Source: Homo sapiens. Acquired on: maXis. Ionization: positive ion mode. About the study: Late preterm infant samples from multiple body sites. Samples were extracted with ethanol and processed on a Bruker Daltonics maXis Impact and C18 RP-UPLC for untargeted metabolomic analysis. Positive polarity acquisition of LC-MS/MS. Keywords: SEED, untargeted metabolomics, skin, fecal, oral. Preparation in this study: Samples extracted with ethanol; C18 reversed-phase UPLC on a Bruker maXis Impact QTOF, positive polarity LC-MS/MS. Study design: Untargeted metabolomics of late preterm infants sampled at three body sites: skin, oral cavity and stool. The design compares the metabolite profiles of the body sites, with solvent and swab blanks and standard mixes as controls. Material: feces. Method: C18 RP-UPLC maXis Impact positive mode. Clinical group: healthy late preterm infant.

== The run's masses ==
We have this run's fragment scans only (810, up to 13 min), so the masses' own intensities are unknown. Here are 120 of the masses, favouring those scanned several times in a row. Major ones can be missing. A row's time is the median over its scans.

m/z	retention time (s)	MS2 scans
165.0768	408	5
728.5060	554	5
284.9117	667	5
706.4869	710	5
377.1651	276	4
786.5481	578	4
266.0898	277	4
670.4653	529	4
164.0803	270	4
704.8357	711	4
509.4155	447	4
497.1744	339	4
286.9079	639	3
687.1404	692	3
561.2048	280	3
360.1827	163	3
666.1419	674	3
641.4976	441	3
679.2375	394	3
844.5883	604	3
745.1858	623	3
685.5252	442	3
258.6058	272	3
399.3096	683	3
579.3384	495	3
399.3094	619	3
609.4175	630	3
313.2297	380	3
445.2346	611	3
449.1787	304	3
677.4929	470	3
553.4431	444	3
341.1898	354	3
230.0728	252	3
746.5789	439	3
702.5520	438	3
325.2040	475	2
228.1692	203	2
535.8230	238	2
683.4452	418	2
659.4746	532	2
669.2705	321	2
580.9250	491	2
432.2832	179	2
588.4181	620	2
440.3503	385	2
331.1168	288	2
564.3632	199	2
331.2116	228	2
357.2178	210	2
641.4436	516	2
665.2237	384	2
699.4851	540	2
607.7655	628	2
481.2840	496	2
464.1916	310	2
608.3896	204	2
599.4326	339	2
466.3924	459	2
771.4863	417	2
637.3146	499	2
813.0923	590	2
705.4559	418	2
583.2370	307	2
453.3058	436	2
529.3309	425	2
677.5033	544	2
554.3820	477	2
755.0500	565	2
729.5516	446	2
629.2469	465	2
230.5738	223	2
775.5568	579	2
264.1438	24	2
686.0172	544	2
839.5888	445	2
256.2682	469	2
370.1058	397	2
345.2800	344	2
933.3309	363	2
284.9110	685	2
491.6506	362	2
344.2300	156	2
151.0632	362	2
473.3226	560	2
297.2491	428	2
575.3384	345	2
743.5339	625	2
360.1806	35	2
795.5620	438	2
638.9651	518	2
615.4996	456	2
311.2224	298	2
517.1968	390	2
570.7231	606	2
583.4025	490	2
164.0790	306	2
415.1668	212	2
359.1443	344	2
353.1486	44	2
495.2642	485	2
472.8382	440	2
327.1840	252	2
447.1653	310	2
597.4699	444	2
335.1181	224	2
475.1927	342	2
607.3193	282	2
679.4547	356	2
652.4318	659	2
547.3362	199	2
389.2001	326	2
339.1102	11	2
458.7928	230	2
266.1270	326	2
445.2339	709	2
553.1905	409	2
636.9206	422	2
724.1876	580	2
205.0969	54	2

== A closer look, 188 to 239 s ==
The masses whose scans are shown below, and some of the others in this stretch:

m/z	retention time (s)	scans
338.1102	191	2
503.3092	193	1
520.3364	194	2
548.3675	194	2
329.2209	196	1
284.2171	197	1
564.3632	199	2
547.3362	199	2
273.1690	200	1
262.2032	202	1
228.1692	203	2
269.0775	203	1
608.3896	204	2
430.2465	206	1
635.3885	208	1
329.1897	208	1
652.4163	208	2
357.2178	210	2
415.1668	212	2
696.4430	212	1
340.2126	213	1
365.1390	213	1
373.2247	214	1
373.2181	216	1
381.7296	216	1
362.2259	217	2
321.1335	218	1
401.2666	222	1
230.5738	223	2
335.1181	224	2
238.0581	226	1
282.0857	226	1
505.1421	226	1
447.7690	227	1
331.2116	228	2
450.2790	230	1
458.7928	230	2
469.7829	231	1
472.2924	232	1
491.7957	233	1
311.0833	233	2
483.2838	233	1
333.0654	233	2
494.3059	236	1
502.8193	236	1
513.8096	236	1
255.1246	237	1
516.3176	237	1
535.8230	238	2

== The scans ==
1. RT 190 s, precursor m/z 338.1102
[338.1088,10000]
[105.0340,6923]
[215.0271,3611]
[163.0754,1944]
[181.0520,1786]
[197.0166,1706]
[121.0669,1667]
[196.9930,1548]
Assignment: Tentatively Diethylene glycol dibenzoate, O=C(OCCOCCOC(=O)c1ccccc1)c1ccccc1 (C18H18O5, [M+Na]+). The selected precursor is its M+1 isotope peak.

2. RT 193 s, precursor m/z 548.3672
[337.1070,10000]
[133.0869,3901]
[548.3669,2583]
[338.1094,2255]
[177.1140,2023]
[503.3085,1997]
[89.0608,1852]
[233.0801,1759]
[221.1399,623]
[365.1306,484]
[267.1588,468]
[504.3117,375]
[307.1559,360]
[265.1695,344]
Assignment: Composition C24H54NO12+; not identified further. This scan alone may not settle the call.

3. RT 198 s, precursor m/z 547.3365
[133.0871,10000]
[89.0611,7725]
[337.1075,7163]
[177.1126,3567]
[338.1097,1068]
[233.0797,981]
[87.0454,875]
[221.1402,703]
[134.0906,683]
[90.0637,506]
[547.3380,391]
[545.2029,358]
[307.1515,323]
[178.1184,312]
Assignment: Likely dodecaethylene glycol, OCCOCCOCCOCCOCCOCCOCCOCCOCCOCCOCCOCCO (C24H50O13, [M+H]+). Likely class: Organooxygen compounds.
Peaks:
  m/z 87.0454 C4H7O2+
  m/z 89.0611 C4H9O2+ (*CCOCCO)
  m/z 133.0871 C6H13O3+ (*CCOCCOCCO)
  m/z 177.1126 C8H17O4+ (*CCOCCOCCOCCO)
  m/z 221.1402 C10H21O5+ (*CCOCCOCCOCCOCCO)
  m/z 233.0797 C13H13O4+
  m/z 547.3380 C24H51O13+ precursor
Ranked candidates for C24H50O13 [M+H]+:
  dodecaethylene glycol, OCCOCCOCCOCCOCCOCCOCCOCCOCCOCCOCCOCCO: 78%
  something else: 22%

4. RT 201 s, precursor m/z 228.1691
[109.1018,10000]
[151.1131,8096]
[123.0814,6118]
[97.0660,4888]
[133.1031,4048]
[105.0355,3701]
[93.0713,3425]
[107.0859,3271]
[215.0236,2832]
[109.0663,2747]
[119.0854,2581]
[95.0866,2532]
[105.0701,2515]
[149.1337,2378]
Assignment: C13H23O3+; most likely C13H22O3 as [M+H]+. No structure assigned. The selected precursor is its M+1 isotope peak.

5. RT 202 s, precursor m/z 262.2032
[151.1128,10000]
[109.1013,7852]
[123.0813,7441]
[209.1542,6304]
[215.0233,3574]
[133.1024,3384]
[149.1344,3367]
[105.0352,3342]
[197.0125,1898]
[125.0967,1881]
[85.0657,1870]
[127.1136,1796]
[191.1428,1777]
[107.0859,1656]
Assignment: C13H28NO4+; most likely C13H24O4 as [M+NH4]+. No structure assigned.
Peaks:
  m/z 85.0657 C5H9O+ loss of C8H19NO3
  m/z 105.0352 C7H5O+
  m/z 107.0859 C8H11+
  m/z 109.1013 C8H13+
  m/z 123.0813 C8H11O+
  m/z 125.0967 C8H13O+
  m/z 127.1136 C8H15O+ loss of C5H13NO3
  m/z 133.1024 C10H13+
  m/z 149.1344 C11H17+
  m/z 151.1128 C10H15O+
  m/z 191.1428 C13H19O+
  m/z 209.1542 C13H21O2+ loss of 2 H2O + NH3

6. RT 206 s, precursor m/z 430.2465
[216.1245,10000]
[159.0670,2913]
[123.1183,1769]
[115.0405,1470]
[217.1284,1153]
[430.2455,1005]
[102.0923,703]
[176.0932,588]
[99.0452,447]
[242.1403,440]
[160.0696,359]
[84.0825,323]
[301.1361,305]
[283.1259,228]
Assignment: Likely COC(=O)CCC(=O)OCCN1C(C)(C)CC(OC(=O)CCC(=O)OC)CC1(C)C (C21H35NO8, [M+H]+). Likely class: Carboxylic acids and derivatives.
Peaks:
  m/z 99.0452 C5H7O2+
  m/z 102.0923 C5H12NO+
  m/z 115.0405 C5H7O3+ (*C(=O)CCC(=O)OC)
  m/z 123.1183 C9H15+
  m/z 159.0670 C7H11O4+ (*CCOC(=O)CCC(=O)OC)
  m/z 176.0932 C7H14NO4+
  m/z 216.1245 C10H18NO4+
  m/z 242.1403 C12H20NO4+ loss of C9H16O4
  m/z 430.2455 C21H36NO8+ precursor
Ranked candidates for C21H35NO8 [M+H]+:
  COC(=O)CCC(=O)OCCN1C(C)(C)CC(OC(=O)CCC(=O)OC)CC1(C)C: 78%
  something else: 22%

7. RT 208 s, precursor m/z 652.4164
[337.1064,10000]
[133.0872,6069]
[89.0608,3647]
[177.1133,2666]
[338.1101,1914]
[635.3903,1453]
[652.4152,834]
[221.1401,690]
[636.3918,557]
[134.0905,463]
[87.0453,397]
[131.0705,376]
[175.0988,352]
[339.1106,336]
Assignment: Composition C28H62NO15+; not identified further. Likely class: Organooxygen compounds.
Peaks:
  m/z 89.0608 C4H9O2+
  m/z 133.0872 C6H13O3+
  m/z 177.1133 C8H17O4+
  m/z 221.1401 C10H21O5+
  m/z 635.3903 C28H59O15+ loss of NH3
  m/z 652.4152 C28H62NO15+ precursor

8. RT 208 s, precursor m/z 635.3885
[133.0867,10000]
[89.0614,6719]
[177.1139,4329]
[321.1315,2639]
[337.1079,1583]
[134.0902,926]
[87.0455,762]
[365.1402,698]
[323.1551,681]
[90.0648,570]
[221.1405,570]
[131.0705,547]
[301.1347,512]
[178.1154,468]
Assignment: Likely HO-PEG14-OH, OCCOCCOCCOCCOCCOCCOCCOCCOCCOCCOCCOCCOCCOCCO (C28H58O15, [M+H]+). Likely class: Organooxygen compounds.
Peaks:
  m/z 87.0455 C4H7O2+
  m/z 89.0614 C4H9O2+ (*CCOCCO)
  m/z 131.0705 C6H11O3+
  m/z 133.0867 C6H13O3+ (*CCOCCOCCO)
  m/z 177.1139 C8H17O4+ (*CCOCCOCCOCCO)
  m/z 221.1405 C10H21O5+ (*CCOCCOCCOCCOCCO)
Ranked candidates for C28H58O15 [M+H]+:
  HO-PEG14-OH, OCCOCCOCCOCCOCCOCCOCCOCCOCCOCCOCCOCCOCCOCCO: 80%
  something else: 20%

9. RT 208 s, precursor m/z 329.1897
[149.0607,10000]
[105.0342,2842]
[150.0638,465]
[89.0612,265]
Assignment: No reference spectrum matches. Formula candidates: C16H29N2O3S+ 0.22.

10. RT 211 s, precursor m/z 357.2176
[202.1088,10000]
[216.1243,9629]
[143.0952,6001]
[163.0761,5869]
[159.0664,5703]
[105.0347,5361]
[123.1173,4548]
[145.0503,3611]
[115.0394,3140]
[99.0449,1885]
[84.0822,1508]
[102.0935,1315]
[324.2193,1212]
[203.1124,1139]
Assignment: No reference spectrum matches. No formula scored well. Fragments with one fitting formula: 84.0822 C5H10N+.

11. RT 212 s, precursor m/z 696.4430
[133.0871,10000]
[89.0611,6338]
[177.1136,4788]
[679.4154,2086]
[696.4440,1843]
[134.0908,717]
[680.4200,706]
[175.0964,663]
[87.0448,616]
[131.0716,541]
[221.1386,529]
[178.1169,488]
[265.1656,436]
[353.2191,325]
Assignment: Tentatively HO-PEG15-OH, OCCOCCOCCOCCOCCOCCOCCOCCOCCOCCOCCOCCOCCOCCOCCO (C30H62O16, [M+NH4]+). This scan alone may not settle the call.
Peaks:
  m/z 87.0448 C4H7O2+
  m/z 89.0611 C4H9O2+
  m/z 131.0716 C6H11O3+
  m/z 133.0871 C6H13O3+
  m/z 175.0964 C8H15O4+
  m/z 177.1136 C8H17O4+
  m/z 221.1386 C10H21O5+
  m/z 265.1656 C12H25O6+
  m/z 679.4154 C30H63O16+ loss of NH3
  m/z 696.4440 C30H66NO16+ precursor
Ranked candidates for C30H62O16 [M+NH4]+:
  HO-PEG15-OH, OCCOCCOCCOCCOCCOCCOCCOCCOCCOCCOCCOCCOCCOCCOCCO: 62%
  something else: 38%

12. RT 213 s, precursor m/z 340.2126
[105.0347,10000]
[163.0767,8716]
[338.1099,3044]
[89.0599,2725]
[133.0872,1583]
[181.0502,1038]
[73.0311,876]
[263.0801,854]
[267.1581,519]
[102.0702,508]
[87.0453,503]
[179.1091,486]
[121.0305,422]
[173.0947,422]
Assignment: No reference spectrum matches. No formula scored well. Fragments with one fitting formula: 89.0599 C4H9O2+, 87.0453 C4H7O2+.

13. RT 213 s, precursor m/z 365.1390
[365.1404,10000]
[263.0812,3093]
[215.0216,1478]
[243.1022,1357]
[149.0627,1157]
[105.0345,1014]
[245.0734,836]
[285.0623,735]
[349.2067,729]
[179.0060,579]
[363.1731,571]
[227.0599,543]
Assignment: Best ion formula, uncertain: C20H22NaO5+. This scan alone may not settle the call.

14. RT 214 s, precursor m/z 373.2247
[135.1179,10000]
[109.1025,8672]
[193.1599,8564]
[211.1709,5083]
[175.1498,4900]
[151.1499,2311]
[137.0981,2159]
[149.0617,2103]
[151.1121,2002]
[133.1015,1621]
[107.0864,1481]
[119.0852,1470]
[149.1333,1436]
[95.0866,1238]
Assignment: C19H33O7+; most likely C19H32O7 as [M+H]+. No structure assigned. Likely class: Fatty Acyls.
Peaks:
  m/z 95.0866 C7H11+
  m/z 107.0864 C8H11+
  m/z 109.1025 C8H13+
  m/z 119.0852 C9H11+
  m/z 133.1015 C10H13+
  m/z 135.1179 C10H15+
  m/z 137.0981 C9H13O+
  m/z 149.0617 C9H9O2+
  m/z 149.1333 C11H17+
  m/z 151.1121 C10H15O+
  m/z 151.1499 C11H19+
  m/z 175.1498 C13H19+ loss of C6H14O7
  m/z 193.1599 C13H21O+ loss of C6H12O6
  m/z 211.1709 C13H23O2+ loss of C6H10O5
Ranked candidates for C19H32O7 [M+H]+:
  CC1=CC(=O)CC(C)(C)C1CCC(C)OC1OC(CO)C(O)C(O)C1O: 12%
  something else: 88%

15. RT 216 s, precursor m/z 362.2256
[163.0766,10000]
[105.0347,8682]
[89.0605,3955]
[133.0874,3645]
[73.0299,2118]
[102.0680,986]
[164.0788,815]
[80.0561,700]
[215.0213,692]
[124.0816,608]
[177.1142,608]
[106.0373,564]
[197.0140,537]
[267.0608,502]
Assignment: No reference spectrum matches. No formula scored well. Fragments with one fitting formula: 89.0605 C4H9O2+, 73.0299 C3H5O2+.

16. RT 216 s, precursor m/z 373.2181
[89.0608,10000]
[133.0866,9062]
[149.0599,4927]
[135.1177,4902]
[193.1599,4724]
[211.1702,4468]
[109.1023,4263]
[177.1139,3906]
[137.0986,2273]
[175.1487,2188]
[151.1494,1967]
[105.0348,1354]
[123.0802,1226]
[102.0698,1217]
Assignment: Tentatively CC1=C(CCC(C)OC2OC(CO)C(O)C(O)C2O)C(C)(C)CC(=O)C1 or a related isomer (C19H32O7, [M+H]+). This scan alone may not settle the call.
Peaks:
  m/z 89.0608 C4H9O2+
  m/z 105.0348 C7H5O+
  m/z 109.1023 C8H13+
  m/z 123.0802 C8H11O+
  m/z 133.0866 C6H13O3+
  m/z 135.1177 C10H15+
  m/z 149.0599 C9H9O2+
  m/z 151.1494 C11H19+
  m/z 175.1487 C13H19+ loss of C6H14O7
  m/z 177.1139 C8H17O4+ loss of C11H16O3
  m/z 193.1599 C13H21O+ loss of C6H12O6
  m/z 211.1702 C13H23O2+ loss of C6H10O5
Ranked candidates for C19H32O7 [M+H]+:
  CC1=C(CCC(C)OC2OC(CO)C(O)C(O)C2O)C(C)(C)CC(=O)C1: 45%
  something else: 55%

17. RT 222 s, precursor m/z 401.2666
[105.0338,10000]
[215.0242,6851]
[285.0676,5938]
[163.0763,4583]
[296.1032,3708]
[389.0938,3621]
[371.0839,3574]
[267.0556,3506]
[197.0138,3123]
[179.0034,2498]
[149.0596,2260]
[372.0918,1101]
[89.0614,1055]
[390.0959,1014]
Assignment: Composition C25H37O4+; not identified further. Much of the strong signal is not assigned to this ion.

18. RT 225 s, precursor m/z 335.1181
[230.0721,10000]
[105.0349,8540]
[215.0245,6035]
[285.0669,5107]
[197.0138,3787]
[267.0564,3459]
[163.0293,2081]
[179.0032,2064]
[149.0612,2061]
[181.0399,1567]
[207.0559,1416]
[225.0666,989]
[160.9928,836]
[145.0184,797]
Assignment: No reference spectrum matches. Formula candidates: C15H19N4O3S+ 0.46. Mass differences fit C5H8 to 267.0564.

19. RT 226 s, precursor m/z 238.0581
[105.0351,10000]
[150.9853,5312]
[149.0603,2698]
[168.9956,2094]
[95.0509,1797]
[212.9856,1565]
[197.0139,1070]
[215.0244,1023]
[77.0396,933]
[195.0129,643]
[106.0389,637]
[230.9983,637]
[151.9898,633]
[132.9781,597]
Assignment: Reads as iron adduct ion (FeC7H20NO2S+).

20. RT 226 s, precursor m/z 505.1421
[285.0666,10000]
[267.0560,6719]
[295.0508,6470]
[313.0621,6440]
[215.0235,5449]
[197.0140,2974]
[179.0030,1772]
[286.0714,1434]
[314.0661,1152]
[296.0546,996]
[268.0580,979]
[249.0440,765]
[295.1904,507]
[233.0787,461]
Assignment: Reads as iron adduct ion (FeC17H34N2O10Na+).

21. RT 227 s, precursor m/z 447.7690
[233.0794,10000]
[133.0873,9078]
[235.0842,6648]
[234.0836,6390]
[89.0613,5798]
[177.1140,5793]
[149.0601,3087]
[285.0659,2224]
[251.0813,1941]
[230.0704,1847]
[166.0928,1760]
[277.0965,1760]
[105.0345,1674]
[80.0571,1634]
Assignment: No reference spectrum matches. No formula scored well. Fragments with one fitting formula: 89.0613 C4H9O2+.

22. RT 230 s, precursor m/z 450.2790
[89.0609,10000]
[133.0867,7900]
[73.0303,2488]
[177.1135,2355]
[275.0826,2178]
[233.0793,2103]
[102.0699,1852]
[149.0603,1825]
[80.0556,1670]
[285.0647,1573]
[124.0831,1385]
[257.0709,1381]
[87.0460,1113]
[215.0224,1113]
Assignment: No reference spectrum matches. No formula scored well. Fragments with one fitting formula: 89.0609 C4H9O2+, 87.0460 C4H7O2+, 73.0303 C3H5O2+.

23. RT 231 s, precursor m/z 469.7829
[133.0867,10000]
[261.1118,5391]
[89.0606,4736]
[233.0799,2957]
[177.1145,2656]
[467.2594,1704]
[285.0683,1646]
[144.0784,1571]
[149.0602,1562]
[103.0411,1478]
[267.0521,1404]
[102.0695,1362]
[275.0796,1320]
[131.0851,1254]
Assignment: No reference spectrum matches. No formula scored well. Fragments with one fitting formula: 89.0606 C4H9O2+.

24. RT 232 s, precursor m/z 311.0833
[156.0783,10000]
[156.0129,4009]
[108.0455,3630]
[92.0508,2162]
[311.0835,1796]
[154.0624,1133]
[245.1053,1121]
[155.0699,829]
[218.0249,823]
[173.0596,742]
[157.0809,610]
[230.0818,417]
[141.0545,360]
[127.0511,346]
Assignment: Likely Sulfadimethoxine, COc1cc(NS(=O)(=O)c2ccc(N)cc2)nc(OC)n1 (C12H14N4O4S, [M+H]+). Likely class: Benzene and substituted derivatives.
Peaks:
  m/z 92.0508 C6H6N+ (*c1ccc(N)cc1)
  m/z 108.0455 C6H6NO+
  m/z 154.0624 C6H8N3O2+ (*Nc1cc(OC)nc(OC)n1)
  m/z 155.0699 C8H11O3+ loss of C4H4N4OS
  m/z 156.0129 C6H6NO2S+ (*S(=O)(=O)c1ccc(N)cc1)
  m/z 245.1053 C12H13N4O2+ loss of H2O2S
  m/z 311.0835 C12H15N4O4S+ precursor
Ranked candidates for C12H14N4O4S [M+H]+:
  Sulfadimethoxine, COc1cc(NS(=O)(=O)c2ccc(N)cc2)nc(OC)n1: 79%
  sulphamoprine, COc1cc(OC)nc(NS(=O)(=O)c2ccc(N)cc2)n1: 9%
  Sulfadoxine, COc1ncnc(NS(=O)(=O)c2ccc(N)cc2)c1OC: 5%
  something else: 7%

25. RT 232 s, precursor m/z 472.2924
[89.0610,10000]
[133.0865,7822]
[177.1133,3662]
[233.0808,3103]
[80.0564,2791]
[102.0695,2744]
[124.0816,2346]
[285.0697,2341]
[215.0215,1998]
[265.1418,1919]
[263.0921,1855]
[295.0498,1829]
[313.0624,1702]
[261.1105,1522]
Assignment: Best ion formula, uncertain: C24H42NO8+. This scan alone may not settle the call.
Peaks:
  m/z 89.0610 C4H9O2+
  m/z 133.0865 C6H13O3+
  m/z 177.1133 C8H17O4+
  m/z 233.0808 C13H13O4+
  m/z 265.1418 C15H21O4+

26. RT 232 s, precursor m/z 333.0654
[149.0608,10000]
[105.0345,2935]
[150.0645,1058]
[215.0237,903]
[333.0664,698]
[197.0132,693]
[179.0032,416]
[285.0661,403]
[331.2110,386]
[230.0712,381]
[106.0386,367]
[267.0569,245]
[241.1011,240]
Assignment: Comes out with scan 24, and the two masses fit one molecule, C12H14N4O4S, as [M+H]+ there and [M+Na]+ here. Likely Sulfadimethoxine, COc1cc(NS(=O)(=O)c2ccc(N)cc2)nc(OC)n1 (C12H14N4O4S, [M+Na]+). Likely class: Benzene and substituted derivatives. This ion alone may not settle the call.
Peaks:
  m/z 105.0345 C7H5O+
  m/z 149.0608 C9H9O2+ loss of C3H5N4NaO2S
  m/z 333.0664 C12H14N4NaO4S+ precursor

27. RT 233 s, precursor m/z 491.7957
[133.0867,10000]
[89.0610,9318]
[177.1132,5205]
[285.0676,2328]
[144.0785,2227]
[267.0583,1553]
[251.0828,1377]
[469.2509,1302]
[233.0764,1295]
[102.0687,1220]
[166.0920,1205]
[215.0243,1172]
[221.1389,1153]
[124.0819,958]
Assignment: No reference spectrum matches. No formula scored well. Fragments with one fitting formula: 89.0610 C4H9O2+.

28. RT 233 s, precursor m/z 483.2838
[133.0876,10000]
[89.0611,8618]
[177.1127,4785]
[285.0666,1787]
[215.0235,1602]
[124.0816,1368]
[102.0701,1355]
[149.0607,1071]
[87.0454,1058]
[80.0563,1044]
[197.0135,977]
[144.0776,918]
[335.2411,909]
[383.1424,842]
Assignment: Best ion formula, uncertain: C22H43O11+.
Peaks:
  m/z 87.0454 C4H7O2+
  m/z 89.0611 C4H9O2+
  m/z 133.0876 C6H13O3+
  m/z 149.0607 C9H9O2+
  m/z 177.1127 C8H17O4+
  m/z 335.2411 C17H35O6+ loss of C5H8O5

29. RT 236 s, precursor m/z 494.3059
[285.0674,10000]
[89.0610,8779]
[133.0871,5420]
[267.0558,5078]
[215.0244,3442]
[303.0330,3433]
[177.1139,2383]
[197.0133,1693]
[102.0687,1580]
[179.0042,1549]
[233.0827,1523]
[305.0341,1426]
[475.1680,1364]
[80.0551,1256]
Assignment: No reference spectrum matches. No formula scored well. Fragments with one fitting formula: 89.0610 C4H9O2+.

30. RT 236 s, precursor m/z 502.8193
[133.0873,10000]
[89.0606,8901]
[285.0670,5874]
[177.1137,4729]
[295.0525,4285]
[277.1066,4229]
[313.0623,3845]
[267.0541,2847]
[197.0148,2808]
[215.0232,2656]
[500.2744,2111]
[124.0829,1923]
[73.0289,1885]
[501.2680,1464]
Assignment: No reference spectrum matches. No formula scored well. Fragments with one fitting formula: 89.0606 C4H9O2+, 73.0289 C3H5O2+.

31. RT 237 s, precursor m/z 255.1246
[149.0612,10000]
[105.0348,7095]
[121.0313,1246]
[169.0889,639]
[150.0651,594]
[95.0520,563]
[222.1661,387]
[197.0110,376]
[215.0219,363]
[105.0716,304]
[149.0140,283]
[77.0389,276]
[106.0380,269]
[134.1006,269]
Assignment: Likely 2-[2-(2-hydroxyethoxy)ethoxy]ethyl benzoate, O=C(OCCOCCOCCO)c1ccccc1 (C13H18O5, [M+H]+). Likely class: Benzene and substituted derivatives. This scan alone may not settle the call.
Peaks:
  m/z 105.0348 C7H5O+ benzoyl
  m/z 149.0612 C9H9O2+ (*CCOC(=O)c1ccccc1)
Ranked candidates for C13H18O5 [M+H]+:
  2-[2-(2-hydroxyethoxy)ethoxy]ethyl benzoate, O=C(OCCOCCOCCO)c1ccccc1: 72%
  something else: 28%

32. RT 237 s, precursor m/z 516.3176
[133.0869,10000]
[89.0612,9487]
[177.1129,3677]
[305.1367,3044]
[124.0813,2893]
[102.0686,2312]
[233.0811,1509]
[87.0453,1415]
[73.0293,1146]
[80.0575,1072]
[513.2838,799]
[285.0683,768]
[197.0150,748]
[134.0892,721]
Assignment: Best ion formula, uncertain: C26H46NO9+.
Peaks:
  m/z 73.0293 C3H5O2+
  m/z 87.0453 C4H7O2+
  m/z 89.0612 C4H9O2+
  m/z 133.0869 C6H13O3+
  m/z 177.1129 C8H17O4+
  m/z 233.0811 C13H13O4+

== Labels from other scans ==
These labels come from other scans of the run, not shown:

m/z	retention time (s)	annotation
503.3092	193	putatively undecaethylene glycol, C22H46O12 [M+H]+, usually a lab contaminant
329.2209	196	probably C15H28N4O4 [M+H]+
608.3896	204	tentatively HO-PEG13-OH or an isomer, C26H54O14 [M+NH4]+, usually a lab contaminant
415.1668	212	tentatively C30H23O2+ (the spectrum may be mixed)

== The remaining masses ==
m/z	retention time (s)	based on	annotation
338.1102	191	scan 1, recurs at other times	perhaps an isotope peak of C18H18NaO5+ (perhaps background, or a peak's tail)
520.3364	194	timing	probably [M+NH4]+ of the molecule that gives 503.3092 (putatively undecaethylene glycol), usually a lab contaminant
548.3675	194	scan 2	probably C24H54NO12+
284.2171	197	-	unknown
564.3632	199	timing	probably [M+NH4]+ of the molecule that gives 547.3362 (likely dodecaethylene glycol), usually a lab contaminant
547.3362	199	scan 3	likely dodecaethylene glycol, C24H50O13 [M+H]+, usually a lab contaminant
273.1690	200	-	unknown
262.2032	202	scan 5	probably C13H24O4 [M+NH4]+
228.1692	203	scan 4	perhaps an isotope peak of C13H23O3+
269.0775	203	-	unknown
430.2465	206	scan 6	likely COC(=O)CCC(=O)OCCN1C(C)(C)CC(OC(=O)CCC(=O)OC)CC1(C)C, C21H35NO8 [M+H]+, usually a lab contaminant
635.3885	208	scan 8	likely HO-PEG14-OH, C28H58O15 [M+H]+, usually a lab contaminant
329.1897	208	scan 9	unknown
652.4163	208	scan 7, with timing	probably [M+NH4]+ of the molecule that gives 635.3885 (likely HO-PEG14-OH), usually a lab contaminant
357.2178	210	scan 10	unknown
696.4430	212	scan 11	tentatively HO-PEG15-OH, C30H62O16 [M+NH4]+, usually a lab contaminant
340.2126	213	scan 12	unknown
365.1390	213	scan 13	tentatively C20H22NaO5+
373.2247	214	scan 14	probably C19H32O7 [M+H]+
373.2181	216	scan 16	tentatively CC1=C(CCC(C)OC2OC(CO)C(O)C(O)C2O)C(C)(C)CC(=O)C1 or an isomer, C19H32O7 [M+H]+
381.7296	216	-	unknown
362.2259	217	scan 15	unknown
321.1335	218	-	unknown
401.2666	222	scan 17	probably C25H37O4+ (the spectrum may be mixed)
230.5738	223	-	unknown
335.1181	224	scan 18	unknown
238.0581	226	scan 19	probably an iron adduct ion
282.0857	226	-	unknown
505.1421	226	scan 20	probably an iron adduct ion
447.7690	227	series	probably a PEG-type polymer or detergent, one of a series 44.026 Da apart in neutral mass
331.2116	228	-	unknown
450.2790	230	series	probably a PEG-type polymer or detergent, one of a series 44.026 Da apart in neutral mass
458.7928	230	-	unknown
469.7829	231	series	probably a PEG-type polymer or detergent, one of a series 44.026 Da apart in neutral mass
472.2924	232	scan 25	tentatively C24H42NO8+, in a PEG-type series, so probably a contaminant
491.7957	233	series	probably a PEG-type polymer or detergent, one of a series 44.026 Da apart in neutral mass
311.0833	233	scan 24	likely Sulfadimethoxine, C12H14N4O4S [M+H]+, often an added standard
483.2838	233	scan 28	tentatively C22H43O11+
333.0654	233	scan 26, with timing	probably [M+Na]+ of the molecule that gives 311.0833 (likely Sulfadimethoxine), often an added standard
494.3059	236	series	probably a PEG-type polymer or detergent, one of a series 44.026 Da apart in neutral mass
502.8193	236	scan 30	unknown
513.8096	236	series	probably a PEG-type polymer or detergent, one of a series 44.026 Da apart in neutral mass
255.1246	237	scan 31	likely 2-[2-(2-hydroxyethoxy)ethoxy]ethyl benzoate, C13H18O5 [M+H]+, usually a lab contaminant
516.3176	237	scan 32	tentatively C26H46NO9+, in a PEG-type series, so probably a contaminant
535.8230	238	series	probably a PEG-type polymer or detergent, one of a series 44.026 Da apart in neutral mass

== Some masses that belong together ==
- At 193 s, 2 masses probably come from one molecule, putatively undecaethylene glycol (C22H46O12), usually a lab contaminant: 503.3092 [M+H]+ and 520.3364 [M+NH4]+.
- At 199 s, 2 masses probably come from one molecule, likely dodecaethylene glycol (C24H50O13), usually a lab contaminant: 547.3362 [M+H]+ and 564.3632 [M+NH4]+.
- At 208 s, 2 masses probably come from one molecule, likely HO-PEG14-OH (C28H58O15), usually a lab contaminant: 635.3885 [M+H]+ and 652.4163 [M+NH4]+.
- At 233 s, 2 masses probably come from one molecule, likely Sulfadimethoxine (C12H14N4O4S), often an added standard: 311.0833 [M+H]+ and 333.0654 [M+Na]+.